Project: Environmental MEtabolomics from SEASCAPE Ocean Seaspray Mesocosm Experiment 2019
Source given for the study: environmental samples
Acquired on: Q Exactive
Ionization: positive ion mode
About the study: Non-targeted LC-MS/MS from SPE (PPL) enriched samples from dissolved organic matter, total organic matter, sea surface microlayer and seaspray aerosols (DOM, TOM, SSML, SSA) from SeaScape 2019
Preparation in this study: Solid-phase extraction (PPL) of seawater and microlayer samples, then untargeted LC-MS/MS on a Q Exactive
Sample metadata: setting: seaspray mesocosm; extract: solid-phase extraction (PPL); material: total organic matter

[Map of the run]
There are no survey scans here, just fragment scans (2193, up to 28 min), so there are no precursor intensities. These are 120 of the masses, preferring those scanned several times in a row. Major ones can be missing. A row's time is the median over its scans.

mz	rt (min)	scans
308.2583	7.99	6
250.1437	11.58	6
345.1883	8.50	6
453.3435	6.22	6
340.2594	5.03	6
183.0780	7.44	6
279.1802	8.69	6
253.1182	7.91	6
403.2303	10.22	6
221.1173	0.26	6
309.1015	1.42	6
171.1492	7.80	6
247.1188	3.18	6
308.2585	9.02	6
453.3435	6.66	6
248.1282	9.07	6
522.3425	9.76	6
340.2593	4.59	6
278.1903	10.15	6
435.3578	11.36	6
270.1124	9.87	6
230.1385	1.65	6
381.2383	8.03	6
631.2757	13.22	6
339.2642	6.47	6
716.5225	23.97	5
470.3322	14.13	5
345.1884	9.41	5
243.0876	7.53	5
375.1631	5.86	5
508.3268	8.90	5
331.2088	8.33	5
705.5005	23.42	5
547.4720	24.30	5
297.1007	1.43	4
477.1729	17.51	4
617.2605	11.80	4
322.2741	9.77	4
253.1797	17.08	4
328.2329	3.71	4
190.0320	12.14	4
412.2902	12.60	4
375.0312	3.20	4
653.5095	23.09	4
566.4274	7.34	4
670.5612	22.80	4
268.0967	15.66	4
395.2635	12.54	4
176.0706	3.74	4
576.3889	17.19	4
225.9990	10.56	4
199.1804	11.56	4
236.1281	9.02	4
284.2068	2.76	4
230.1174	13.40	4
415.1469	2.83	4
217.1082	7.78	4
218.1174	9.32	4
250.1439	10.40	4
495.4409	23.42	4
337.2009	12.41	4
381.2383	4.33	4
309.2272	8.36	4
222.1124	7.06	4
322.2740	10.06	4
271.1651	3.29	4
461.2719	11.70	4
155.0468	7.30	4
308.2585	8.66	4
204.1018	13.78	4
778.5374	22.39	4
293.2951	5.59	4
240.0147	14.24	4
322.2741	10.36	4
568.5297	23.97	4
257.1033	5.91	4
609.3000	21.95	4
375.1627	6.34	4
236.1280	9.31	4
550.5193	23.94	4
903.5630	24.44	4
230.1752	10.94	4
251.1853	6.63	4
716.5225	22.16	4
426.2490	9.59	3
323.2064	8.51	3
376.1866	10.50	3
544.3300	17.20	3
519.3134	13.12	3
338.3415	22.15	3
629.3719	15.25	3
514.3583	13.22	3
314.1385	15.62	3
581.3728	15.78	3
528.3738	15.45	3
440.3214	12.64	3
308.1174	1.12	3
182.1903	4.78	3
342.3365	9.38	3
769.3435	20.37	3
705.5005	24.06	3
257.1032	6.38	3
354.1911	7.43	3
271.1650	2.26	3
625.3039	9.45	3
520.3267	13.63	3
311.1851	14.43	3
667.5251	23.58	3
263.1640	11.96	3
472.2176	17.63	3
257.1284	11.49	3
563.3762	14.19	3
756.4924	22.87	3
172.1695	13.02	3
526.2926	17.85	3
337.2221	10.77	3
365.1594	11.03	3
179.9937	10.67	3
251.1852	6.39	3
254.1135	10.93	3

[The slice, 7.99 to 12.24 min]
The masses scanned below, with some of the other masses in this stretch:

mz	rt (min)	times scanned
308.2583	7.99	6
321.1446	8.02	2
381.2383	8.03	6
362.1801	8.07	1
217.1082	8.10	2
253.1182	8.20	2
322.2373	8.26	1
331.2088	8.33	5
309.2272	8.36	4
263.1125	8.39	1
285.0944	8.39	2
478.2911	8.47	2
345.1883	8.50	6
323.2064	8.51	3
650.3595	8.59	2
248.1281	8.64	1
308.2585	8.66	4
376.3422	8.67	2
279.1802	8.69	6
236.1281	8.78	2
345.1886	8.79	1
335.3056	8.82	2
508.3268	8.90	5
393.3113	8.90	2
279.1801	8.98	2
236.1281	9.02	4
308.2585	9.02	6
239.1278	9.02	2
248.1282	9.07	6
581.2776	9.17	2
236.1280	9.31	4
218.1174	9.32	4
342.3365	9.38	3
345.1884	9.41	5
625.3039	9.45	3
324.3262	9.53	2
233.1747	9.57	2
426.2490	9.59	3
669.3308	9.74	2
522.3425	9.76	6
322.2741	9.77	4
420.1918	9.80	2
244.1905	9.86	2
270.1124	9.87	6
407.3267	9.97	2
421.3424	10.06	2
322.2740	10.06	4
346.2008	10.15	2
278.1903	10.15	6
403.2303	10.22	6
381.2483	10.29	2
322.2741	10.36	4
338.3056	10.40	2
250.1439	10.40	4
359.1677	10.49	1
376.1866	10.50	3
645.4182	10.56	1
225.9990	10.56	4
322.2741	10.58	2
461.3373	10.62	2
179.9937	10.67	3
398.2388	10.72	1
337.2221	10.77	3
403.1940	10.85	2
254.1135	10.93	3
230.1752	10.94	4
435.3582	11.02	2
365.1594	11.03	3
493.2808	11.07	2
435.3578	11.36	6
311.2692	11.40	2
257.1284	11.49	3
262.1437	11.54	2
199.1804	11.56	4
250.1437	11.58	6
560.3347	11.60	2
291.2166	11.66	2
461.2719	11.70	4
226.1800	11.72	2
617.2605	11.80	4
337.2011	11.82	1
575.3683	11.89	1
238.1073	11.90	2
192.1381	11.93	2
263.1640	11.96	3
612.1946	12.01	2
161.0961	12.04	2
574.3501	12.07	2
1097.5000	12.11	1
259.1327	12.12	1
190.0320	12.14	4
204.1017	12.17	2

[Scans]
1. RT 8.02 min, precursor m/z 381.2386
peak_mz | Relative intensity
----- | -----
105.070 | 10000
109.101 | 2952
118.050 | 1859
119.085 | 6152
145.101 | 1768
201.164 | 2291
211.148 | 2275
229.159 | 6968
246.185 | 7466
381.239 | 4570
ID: Tentative formulas, best first: C20H33N2O5+, score 0.87. The first would be C20H32N2O5 as [M+H]+. Under C20H33N2O5+: fragment formulas: 246.185 C16H24NO+, 229.159 C16H21O+, 201.164 C15H21+, 145.101 C11H13+, 119.085 C9H11+, 118.050 C4H8NO3+, 109.101 C8H13+, 105.070 C8H9+.

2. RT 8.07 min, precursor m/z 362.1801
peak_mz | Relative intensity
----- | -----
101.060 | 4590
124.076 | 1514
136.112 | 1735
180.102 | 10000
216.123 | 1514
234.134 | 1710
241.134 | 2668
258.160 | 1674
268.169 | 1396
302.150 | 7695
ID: Neutral losses: C6H10O4 to 216.123. By mass alone: 136.112 C9H14N+, 124.076 C7H10NO+, 101.060 C5H9O2+.

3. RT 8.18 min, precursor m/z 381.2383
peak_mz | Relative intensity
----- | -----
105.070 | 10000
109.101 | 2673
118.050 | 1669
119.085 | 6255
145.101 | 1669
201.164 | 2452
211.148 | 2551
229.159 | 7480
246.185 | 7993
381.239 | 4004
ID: Tentative formulas, best first: C20H33N2O5+, score 0.65. The first would be C20H32N2O5 as [M+H]+. Under C20H33N2O5+: peaks explained: 246.185 C16H24NO+, 229.159 C16H21O+, 201.164 C15H21+, 145.101 C11H13+, 119.085 C9H11+, 118.050 C4H8NO3+, 109.101 C8H13+, 105.070 C8H9+.

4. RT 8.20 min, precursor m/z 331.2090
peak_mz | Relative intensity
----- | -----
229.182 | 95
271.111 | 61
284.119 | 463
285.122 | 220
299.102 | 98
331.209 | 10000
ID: Composition C15H32NaO6+; not identified further. Another ion of the same compound would help confirm this.

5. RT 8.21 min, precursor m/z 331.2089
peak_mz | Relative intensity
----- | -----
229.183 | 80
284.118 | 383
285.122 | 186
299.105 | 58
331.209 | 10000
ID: Composition C15H32NaO6+; not identified further. Another ion of the same compound would help confirm this.

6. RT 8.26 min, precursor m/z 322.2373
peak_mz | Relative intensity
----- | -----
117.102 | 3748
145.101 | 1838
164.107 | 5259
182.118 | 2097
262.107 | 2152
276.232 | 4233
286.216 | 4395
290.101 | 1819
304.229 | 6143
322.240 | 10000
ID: Neutral losses: 2 H2O to 286.216, CH2O2 to 276.232. By mass alone: 164.107 C10H14NO+, 145.101 C11H13+, 117.102 C5H13N2O+.

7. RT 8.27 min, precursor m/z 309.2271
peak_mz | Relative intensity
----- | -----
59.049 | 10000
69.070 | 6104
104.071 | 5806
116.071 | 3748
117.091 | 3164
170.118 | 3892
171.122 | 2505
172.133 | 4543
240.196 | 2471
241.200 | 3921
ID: Best ion formula, uncertain: C15H33O6+.

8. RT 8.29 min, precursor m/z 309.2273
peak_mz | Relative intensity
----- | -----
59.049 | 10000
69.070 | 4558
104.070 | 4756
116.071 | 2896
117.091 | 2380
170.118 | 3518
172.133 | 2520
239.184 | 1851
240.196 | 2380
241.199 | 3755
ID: Best ion formula, uncertain: C15H33O6+.

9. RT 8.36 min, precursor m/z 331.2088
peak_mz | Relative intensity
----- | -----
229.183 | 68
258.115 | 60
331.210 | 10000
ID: Composition C15H32NaO6+; not identified further. Another ion of the same compound would help confirm this.

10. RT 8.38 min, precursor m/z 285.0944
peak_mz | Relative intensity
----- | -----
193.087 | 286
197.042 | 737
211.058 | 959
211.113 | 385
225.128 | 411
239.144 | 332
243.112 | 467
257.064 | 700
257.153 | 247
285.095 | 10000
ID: Probably not a sample metabolite as such: calcium adduct ion, CaC11H21N2O2S+. Estimated probability 0.57.

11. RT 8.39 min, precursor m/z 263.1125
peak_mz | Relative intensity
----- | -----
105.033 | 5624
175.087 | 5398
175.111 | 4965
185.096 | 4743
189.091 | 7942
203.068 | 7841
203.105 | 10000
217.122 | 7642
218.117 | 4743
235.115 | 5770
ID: No confident match or formula.

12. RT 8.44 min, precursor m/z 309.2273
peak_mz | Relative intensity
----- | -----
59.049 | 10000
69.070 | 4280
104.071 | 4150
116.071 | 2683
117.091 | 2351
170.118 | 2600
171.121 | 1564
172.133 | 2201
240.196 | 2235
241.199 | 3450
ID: Best ion formula, uncertain: C15H33O6+.

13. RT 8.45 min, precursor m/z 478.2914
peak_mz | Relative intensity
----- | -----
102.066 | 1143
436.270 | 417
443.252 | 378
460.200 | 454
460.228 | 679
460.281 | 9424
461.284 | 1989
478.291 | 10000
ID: C25H40N3O6+; most likely C25H39N3O6 as [M+H]+. No structure assigned. Estimated probability 0.87.
Fragment ions:
  102.066 C3H8N3O+
  436.270 C24H38NO6+
  460.281 C25H38N3O5+
  478.291 C25H40N3O6+ precursor

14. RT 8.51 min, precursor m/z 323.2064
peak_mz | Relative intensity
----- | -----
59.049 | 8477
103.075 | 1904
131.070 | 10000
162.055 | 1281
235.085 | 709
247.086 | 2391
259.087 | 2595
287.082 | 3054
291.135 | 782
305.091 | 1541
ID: C15H31O7+; most likely C15H30O7 as [M+H]+. No structure assigned. Estimated probability 0.83.
Ranked candidates for C15H30O7 [M+H]+:
  CC(O)COC(C)COC(C)COC(C)COC(C)C(=O)O (in silico): 0.14
  something else: 0.86
Fragment ions:
  59.049 C3H7O+
  103.075 C5H11O2+
  131.070 C6H11O3+

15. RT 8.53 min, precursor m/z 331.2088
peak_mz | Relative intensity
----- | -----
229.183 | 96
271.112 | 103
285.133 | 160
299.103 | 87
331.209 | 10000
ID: Composition C15H32NaO6+; not identified further. Another ion of the same compound would help confirm this.

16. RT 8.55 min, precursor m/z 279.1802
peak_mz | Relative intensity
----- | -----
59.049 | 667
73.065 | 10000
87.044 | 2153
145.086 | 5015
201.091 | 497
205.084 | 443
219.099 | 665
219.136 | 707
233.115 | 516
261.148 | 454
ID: C13H27O6+; most likely C13H26O6 as [M+H]+. No structure assigned. Estimated probability 0.85.
Fragment ions:
  59.049 C3H7O+
  73.065 C4H9O+
  87.044 C4H7O2+
  145.086 C7H13O3+

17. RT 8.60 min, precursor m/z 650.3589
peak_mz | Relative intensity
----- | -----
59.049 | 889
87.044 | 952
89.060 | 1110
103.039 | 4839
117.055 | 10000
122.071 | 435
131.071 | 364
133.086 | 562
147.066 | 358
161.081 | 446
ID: [M+NH4]+ of C27H52O16, probably COC(=O)COCCOCCOCCOCCOCCOCCOCCOCCOCCOCCOCCOCC(=O)O. Estimated probability 0.71. Likely class: Carboxylic acids and derivatives.
Ranked candidates for C27H52O16 [M+NH4]+:
  COC(=O)COCCOCCOCCOCCOCCOCCOCCOCCOCCOCCOCCOCC(=O)O: 0.71
  something else: 0.29
Fragment ions:
  59.049 C3H7O+
  87.044 C4H7O2+
  89.060 C4H9O2+
  103.039 C4H7O3+
  117.055 C5H9O3+ (*CCOCC(=O)OC)
  133.086 C6H13O3+
  161.081 C7H13O4+ (*CCOCCOCC(=O)OC)

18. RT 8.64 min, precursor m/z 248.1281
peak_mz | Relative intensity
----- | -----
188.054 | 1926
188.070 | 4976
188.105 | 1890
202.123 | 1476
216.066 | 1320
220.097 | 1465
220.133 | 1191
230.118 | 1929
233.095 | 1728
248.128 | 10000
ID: C14H18NO3+; most likely C14H17NO3 as [M+H]+. No structure assigned. Estimated probability 0.75.
Fragment ions:
  188.070 C11H10NO2+
  202.123 C13H16NO+
  220.097 C12H14NO3+
  220.133 C13H18NO2+
  230.118 C14H16NO2+
  248.128 C14H18NO3+ precursor

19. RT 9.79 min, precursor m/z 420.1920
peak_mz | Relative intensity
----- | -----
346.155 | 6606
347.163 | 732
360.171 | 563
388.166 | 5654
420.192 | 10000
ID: C24H26N3O4+; most likely C24H25N3O4 as [M+H]+. No structure assigned. Estimated probability 0.89.
Fragment ions:
  346.155 C21H20N3O2+
  347.163 C23H23O3+
  388.166 C23H22N3O3+
  420.192 C24H26N3O4+ precursor

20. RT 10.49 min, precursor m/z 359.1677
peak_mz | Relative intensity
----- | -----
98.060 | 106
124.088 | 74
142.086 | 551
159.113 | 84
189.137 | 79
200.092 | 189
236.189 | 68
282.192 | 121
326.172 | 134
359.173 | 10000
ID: By mass alone: 159.113 C7H15N2O2+, 142.086 C7H12NO2+, 98.060 C5H8NO+.

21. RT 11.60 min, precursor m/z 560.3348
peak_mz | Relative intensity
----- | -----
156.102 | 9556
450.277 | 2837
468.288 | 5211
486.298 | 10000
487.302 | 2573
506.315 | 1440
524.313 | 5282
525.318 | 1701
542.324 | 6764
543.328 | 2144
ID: Neutral losses: H2O to 542.324, 2 H2O to 524.313. By mass alone: 156.102 C8H14NO2+.

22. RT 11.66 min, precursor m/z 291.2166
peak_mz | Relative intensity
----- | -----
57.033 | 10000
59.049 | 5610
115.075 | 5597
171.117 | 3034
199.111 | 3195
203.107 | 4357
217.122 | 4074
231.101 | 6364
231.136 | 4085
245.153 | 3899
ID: C15H31O5+; most likely C15H30O5 as [M+H]+. No structure assigned.

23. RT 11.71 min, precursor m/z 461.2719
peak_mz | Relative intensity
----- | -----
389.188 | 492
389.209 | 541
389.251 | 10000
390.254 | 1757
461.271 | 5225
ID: C21H42NaO9+; most likely C21H42O9 as [M+Na]+. No structure assigned. Estimated probability 0.78.
Ranked candidates for C21H42O9 [M+Na]+:
  CC(O)COC(C)COC(C)COC(C)COC(C)COC(C)COCCC(=O)O: 0.24
  CC(O)COC(C)COC(C)COC(C)COC(C)COC(C)COC(C)C(=O)O (in silico): 0.11
  something else: 0.65
Fragment ions:
  389.251 C18H38NaO7+
  461.271 C21H42NaO9+ precursor

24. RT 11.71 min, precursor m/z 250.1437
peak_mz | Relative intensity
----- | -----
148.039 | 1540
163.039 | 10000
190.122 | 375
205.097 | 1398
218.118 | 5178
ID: Composition C14H20NO3+; not identified further. Estimated probability 1.00. Likely class: Benzene and substituted derivatives.
Fragment ions:
  148.039 C8H6NO2+
  163.039 C9H7O3+
  218.118 C13H16NO2+

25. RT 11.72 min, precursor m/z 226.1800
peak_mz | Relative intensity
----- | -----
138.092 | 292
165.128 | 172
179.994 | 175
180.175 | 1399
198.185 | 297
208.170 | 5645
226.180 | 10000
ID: C13H24NO2+; most likely C13H23NO2 as [M+H]+. No structure assigned. Estimated probability 0.87.
Fragment ions:
  138.092 C8H12NO+
  180.175 C12H22N+
  198.185 C12H24NO+
  208.170 C13H22NO+
  226.180 C13H24NO2+ precursor

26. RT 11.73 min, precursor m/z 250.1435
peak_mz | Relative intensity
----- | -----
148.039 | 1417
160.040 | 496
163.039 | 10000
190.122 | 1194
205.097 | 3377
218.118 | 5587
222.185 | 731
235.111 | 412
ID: Composition C14H20NO3+; not identified further. Estimated probability 1.00. Likely class: Benzene and substituted derivatives.
Fragment ions:
  148.039 C8H6NO2+
  163.039 C9H7O3+
  190.122 C12H16NO+
  218.118 C13H16NO2+

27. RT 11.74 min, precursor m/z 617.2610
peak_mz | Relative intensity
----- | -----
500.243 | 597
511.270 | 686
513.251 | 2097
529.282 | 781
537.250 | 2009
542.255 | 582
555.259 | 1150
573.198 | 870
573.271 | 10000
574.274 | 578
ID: C33H37N4O8+; most likely C33H36N4O8 as [M+H]+. No structure assigned. Estimated probability 0.97. Likely class: Tetrapyrroles and derivatives.
Fragment ions:
  500.243 C31H34NO5+
  511.270 C31H35N4O3+
  529.282 C31H37N4O4+
  537.250 C32H33N4O4+
  555.259 C32H35N4O5+
  573.198 C30H29N4O8+
  573.271 C32H37N4O6+

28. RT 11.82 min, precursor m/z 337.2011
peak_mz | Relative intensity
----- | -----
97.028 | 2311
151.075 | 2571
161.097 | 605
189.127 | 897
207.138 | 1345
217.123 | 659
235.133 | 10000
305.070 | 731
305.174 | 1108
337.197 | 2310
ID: C19H29O5+; most likely C19H28O5 as [M+H]+. No structure assigned. Estimated probability 0.82.
Fragment ions:
  97.028 C5H5O2+
  151.075 C9H11O2+
  161.097 C11H13O+
  189.127 C13H17O+
  207.138 C13H19O2+
  217.123 C14H17O2+
  235.133 C14H19O3+
  305.174 C18H25O4+
  337.197 C19H29O5+ precursor

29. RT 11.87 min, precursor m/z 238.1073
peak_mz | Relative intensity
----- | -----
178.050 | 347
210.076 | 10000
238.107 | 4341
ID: Composition C12H16NO4+; not identified further. Estimated probability 1.00.
Ranked candidates for C12H15NO4 [M+H]+:
  5-O-ethyl 3-O-methyl 2,6-dimethylpyridine-3,5-dicarboxylate, CCOC(=O)c1cc(C(=O)OC)c(C)nc1C: 0.21
  something else: 0.79
Fragment ions:
  210.076 C10H12NO4+
  238.107 C12H16NO4+ precursor

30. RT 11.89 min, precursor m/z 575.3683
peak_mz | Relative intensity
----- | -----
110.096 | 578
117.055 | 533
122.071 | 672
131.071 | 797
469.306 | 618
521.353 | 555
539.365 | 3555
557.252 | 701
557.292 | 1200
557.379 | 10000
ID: Best ion formula, uncertain: C32H51N2O7+. A better scan would help confirm this.

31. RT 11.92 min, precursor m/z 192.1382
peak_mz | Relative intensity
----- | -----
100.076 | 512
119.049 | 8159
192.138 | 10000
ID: Composition C12H18NO+; not identified further. Estimated probability 1.00. Likely class: Benzene and substituted derivatives.
Fragment ions:
  100.076 C5H10NO+
  119.049 C8H7O+
  192.138 C12H18NO+ precursor

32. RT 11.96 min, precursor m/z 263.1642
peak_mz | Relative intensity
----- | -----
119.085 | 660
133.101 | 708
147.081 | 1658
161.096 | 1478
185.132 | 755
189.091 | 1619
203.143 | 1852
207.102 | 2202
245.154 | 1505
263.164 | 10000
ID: Composition C16H23O3+; not identified further. Estimated probability 1.00.
Fragment ions:
  119.085 C9H11+
  133.101 C10H13+
  147.081 C10H11O+
  161.096 C11H13O+
  185.132 C14H17+
  189.091 C12H13O2+
  203.143 C14H19O+
  207.102 C12H15O3+
  245.154 C16H21O2+
  263.164 C16H23O3+ precursor

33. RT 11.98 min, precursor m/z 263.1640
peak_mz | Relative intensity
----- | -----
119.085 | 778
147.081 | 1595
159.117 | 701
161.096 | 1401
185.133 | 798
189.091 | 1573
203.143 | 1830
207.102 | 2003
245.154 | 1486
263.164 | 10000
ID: Composition C16H23O3+; not identified further. Estimated probability 1.00.
Fragment ions:
  119.085 C9H11+
  147.081 C10H11O+
  159.117 C12H15+
  161.096 C11H13O+
  185.133 C14H17+
  189.091 C12H13O2+
  203.143 C14H19O+
  207.102 C12H15O3+
  245.154 C16H21O2+
  263.164 C16H23O3+ precursor

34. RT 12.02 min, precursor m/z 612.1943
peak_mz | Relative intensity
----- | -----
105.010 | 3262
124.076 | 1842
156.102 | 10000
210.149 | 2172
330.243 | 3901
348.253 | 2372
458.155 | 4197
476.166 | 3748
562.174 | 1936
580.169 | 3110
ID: Neutral losses: CH4O to 580.169. By mass alone: 156.102 C8H14NO2+, 124.076 C7H10NO+.

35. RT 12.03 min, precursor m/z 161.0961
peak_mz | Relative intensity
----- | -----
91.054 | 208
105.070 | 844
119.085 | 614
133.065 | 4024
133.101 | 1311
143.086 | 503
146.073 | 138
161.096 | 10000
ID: Composition C11H13O+; not identified further. Estimated probability 1.00.
Fragment ions:
  91.054 C7H7+
  105.070 C8H9+
  119.085 C9H11+
  133.065 C9H9O+
  133.101 C10H13+
  143.086 C11H11+
  161.096 C11H13O+ precursor

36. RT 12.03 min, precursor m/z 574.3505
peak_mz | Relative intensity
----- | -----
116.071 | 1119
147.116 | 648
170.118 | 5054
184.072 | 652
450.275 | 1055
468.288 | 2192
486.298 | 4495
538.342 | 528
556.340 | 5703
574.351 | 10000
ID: Neutral losses: H2O to 556.340. Tentative formulas, best first: C29H53NO8P+, score 0.90. The first would be C29H52NO8P as [M+H]+. Under C29H53NO8P+: assigned product ions: 556.340 C29H51NO7P+, 486.298 C25H45NO6P+, 468.288 C25H43NO5P+, 170.118 C9H16NO2+, 147.116 C11H15+, 116.071 C5H10NO2+.

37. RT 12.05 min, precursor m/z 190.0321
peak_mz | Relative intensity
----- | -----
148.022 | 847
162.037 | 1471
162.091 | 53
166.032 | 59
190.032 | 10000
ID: Composition C10H8NOS+; not identified further. Estimated probability 0.99.
Ranked candidates for C10H9NO2S [M+H-H2O]+:
  3-(1,3-benzothiazol-2-yl)propanoic acid, O=C(O)CCc1nc2ccccc2s1: 0.37
  something else: 0.63
Fragment ions:
  148.022 C8H6NS+
  162.037 C9H8NS+
  190.032 C10H8NOS+ precursor

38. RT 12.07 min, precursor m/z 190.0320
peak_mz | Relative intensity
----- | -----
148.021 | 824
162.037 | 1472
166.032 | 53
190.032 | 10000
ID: Composition C10H8NOS+; not identified further. Estimated probability 0.99.
Ranked candidates for C10H9NO2S [M+H-H2O]+:
  3-(1,3-benzothiazol-2-yl)propanoic acid, O=C(O)CCc1nc2ccccc2s1: 0.37
  something else: 0.63
Fragment ions:
  148.021 C8H6NS+
  162.037 C9H8NS+
  190.032 C10H8NOS+ precursor

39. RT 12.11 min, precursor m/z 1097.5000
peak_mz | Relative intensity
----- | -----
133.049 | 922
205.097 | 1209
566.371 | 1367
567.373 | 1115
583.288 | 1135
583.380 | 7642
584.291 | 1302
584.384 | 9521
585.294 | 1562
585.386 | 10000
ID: By mass alone: 133.049 C5H9O4+.

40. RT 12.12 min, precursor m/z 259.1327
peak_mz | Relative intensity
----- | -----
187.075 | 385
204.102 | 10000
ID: Composition C16H19O3+; not identified further. A better scan would help confirm this. Much of the strong signal is not assigned to this ion.

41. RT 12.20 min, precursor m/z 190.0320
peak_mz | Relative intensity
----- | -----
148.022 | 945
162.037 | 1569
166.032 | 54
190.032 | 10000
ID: Composition C10H8NOS+; not identified further. Estimated probability 0.99.
Ranked candidates for C10H9NO2S [M+H-H2O]+:
  3-(1,3-benzothiazol-2-yl)propanoic acid, O=C(O)CCc1nc2ccccc2s1: 0.37
  something else: 0.63
Fragment ions:
  148.022 C8H6NS+
  162.037 C9H8NS+
  190.032 C10H8NOS+ precursor

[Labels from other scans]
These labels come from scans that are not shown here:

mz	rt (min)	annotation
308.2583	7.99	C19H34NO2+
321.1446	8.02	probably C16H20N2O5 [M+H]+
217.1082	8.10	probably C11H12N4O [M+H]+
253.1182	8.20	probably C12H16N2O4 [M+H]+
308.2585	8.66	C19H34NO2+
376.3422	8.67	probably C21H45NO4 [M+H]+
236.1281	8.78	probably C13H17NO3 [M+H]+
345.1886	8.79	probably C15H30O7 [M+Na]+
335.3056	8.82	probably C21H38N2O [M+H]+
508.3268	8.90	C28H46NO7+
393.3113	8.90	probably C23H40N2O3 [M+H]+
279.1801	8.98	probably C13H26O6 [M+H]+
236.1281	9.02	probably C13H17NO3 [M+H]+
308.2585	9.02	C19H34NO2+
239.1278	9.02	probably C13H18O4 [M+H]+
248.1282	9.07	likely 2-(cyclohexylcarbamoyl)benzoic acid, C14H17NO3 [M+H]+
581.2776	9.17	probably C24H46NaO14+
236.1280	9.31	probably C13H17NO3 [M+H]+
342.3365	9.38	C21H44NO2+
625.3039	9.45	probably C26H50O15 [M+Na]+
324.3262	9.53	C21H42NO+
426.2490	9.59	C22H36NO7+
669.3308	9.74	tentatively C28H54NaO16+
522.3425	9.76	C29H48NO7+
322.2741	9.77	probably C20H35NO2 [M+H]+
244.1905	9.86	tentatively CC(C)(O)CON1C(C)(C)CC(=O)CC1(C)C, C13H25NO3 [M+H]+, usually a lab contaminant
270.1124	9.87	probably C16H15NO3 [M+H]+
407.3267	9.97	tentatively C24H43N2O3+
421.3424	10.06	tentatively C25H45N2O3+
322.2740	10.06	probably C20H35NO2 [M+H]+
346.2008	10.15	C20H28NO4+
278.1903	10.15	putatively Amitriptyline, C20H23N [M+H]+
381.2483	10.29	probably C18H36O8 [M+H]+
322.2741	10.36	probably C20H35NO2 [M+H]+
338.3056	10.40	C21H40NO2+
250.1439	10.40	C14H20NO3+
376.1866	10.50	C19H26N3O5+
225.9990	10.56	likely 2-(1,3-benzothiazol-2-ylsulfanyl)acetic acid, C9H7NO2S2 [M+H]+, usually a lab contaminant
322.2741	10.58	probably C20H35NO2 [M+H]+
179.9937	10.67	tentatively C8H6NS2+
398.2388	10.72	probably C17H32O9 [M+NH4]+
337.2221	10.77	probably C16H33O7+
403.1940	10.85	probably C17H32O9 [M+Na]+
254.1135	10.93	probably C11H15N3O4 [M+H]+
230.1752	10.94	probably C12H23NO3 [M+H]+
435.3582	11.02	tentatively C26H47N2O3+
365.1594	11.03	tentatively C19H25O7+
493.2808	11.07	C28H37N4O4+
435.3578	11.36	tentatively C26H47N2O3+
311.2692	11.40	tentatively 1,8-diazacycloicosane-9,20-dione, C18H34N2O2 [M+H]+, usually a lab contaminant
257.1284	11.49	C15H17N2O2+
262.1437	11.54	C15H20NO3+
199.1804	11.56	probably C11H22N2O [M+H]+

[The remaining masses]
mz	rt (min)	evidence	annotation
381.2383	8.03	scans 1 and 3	no label
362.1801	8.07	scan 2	no label
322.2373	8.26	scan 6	no label
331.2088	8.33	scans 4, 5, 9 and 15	probably C15H32NaO6+
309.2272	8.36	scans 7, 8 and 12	tentatively C15H33O6+
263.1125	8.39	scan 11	no label
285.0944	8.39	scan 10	probably a calcium adduct ion
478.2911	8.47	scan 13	probably C25H39N3O6 [M+H]+
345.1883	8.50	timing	probably [M+Na]+ of the molecule that gives 323.2064 (C15H30O7)
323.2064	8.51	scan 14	probably C15H30O7 [M+H]+
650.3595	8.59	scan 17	likely COC(=O)COCCOCCOCCOCCOCCOCCOCCOCCOCCOCCOCCOCC(=O)O, C27H52O16 [M+NH4]+, usually a lab contaminant
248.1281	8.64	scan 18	probably C14H17NO3 [M+H]+
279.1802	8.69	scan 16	probably C13H26O6 [M+H]+
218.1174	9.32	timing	probably [M+H-H2O]+ of the molecule that gives 236.1280 (C13H17NO3)
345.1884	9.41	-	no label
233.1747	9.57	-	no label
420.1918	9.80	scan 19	probably C24H25N3O4 [M+H]+
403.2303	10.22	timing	probably [M+Na]+ of the molecule that gives 381.2483 (C18H36O8)
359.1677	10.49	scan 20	no label
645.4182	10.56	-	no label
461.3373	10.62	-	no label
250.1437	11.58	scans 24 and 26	C14H20NO3+
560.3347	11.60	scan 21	no label
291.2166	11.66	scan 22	probably C15H30O5 [M+H]+
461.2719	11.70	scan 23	probably C21H42O9 [M+Na]+
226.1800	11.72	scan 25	probably C13H23NO2 [M+H]+
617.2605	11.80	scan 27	probably C33H36N4O8 [M+H]+
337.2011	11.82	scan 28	probably C19H28O5 [M+H]+
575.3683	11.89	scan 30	tentatively C32H51N2O7+
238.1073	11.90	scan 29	C12H16NO4+
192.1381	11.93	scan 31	C12H18NO+
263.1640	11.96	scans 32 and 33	C16H23O3+
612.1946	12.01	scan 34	no label
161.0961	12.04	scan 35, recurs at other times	C11H13O+ (perhaps background, or a peak's tail)
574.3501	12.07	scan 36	no label
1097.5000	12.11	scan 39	no label
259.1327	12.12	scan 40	probably C16H19O3+ (the spectrum may be mixed)
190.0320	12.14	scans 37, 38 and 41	C10H8NOS+
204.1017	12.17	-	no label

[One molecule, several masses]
- At 8.51 min, 2 masses probably come from one molecule, C15H30O7: 323.2064 [M+H]+ and 345.1883 [M+Na]+.
- At 9.31 min, 2 masses probably come from one molecule, C13H17NO3: 236.1280 [M+H]+ and 218.1174 [M+H-H2O]+.
- At 10.29 min, 2 masses probably come from one molecule, C18H36O8: 381.2483 [M+H]+ and 403.2303 [M+Na]+.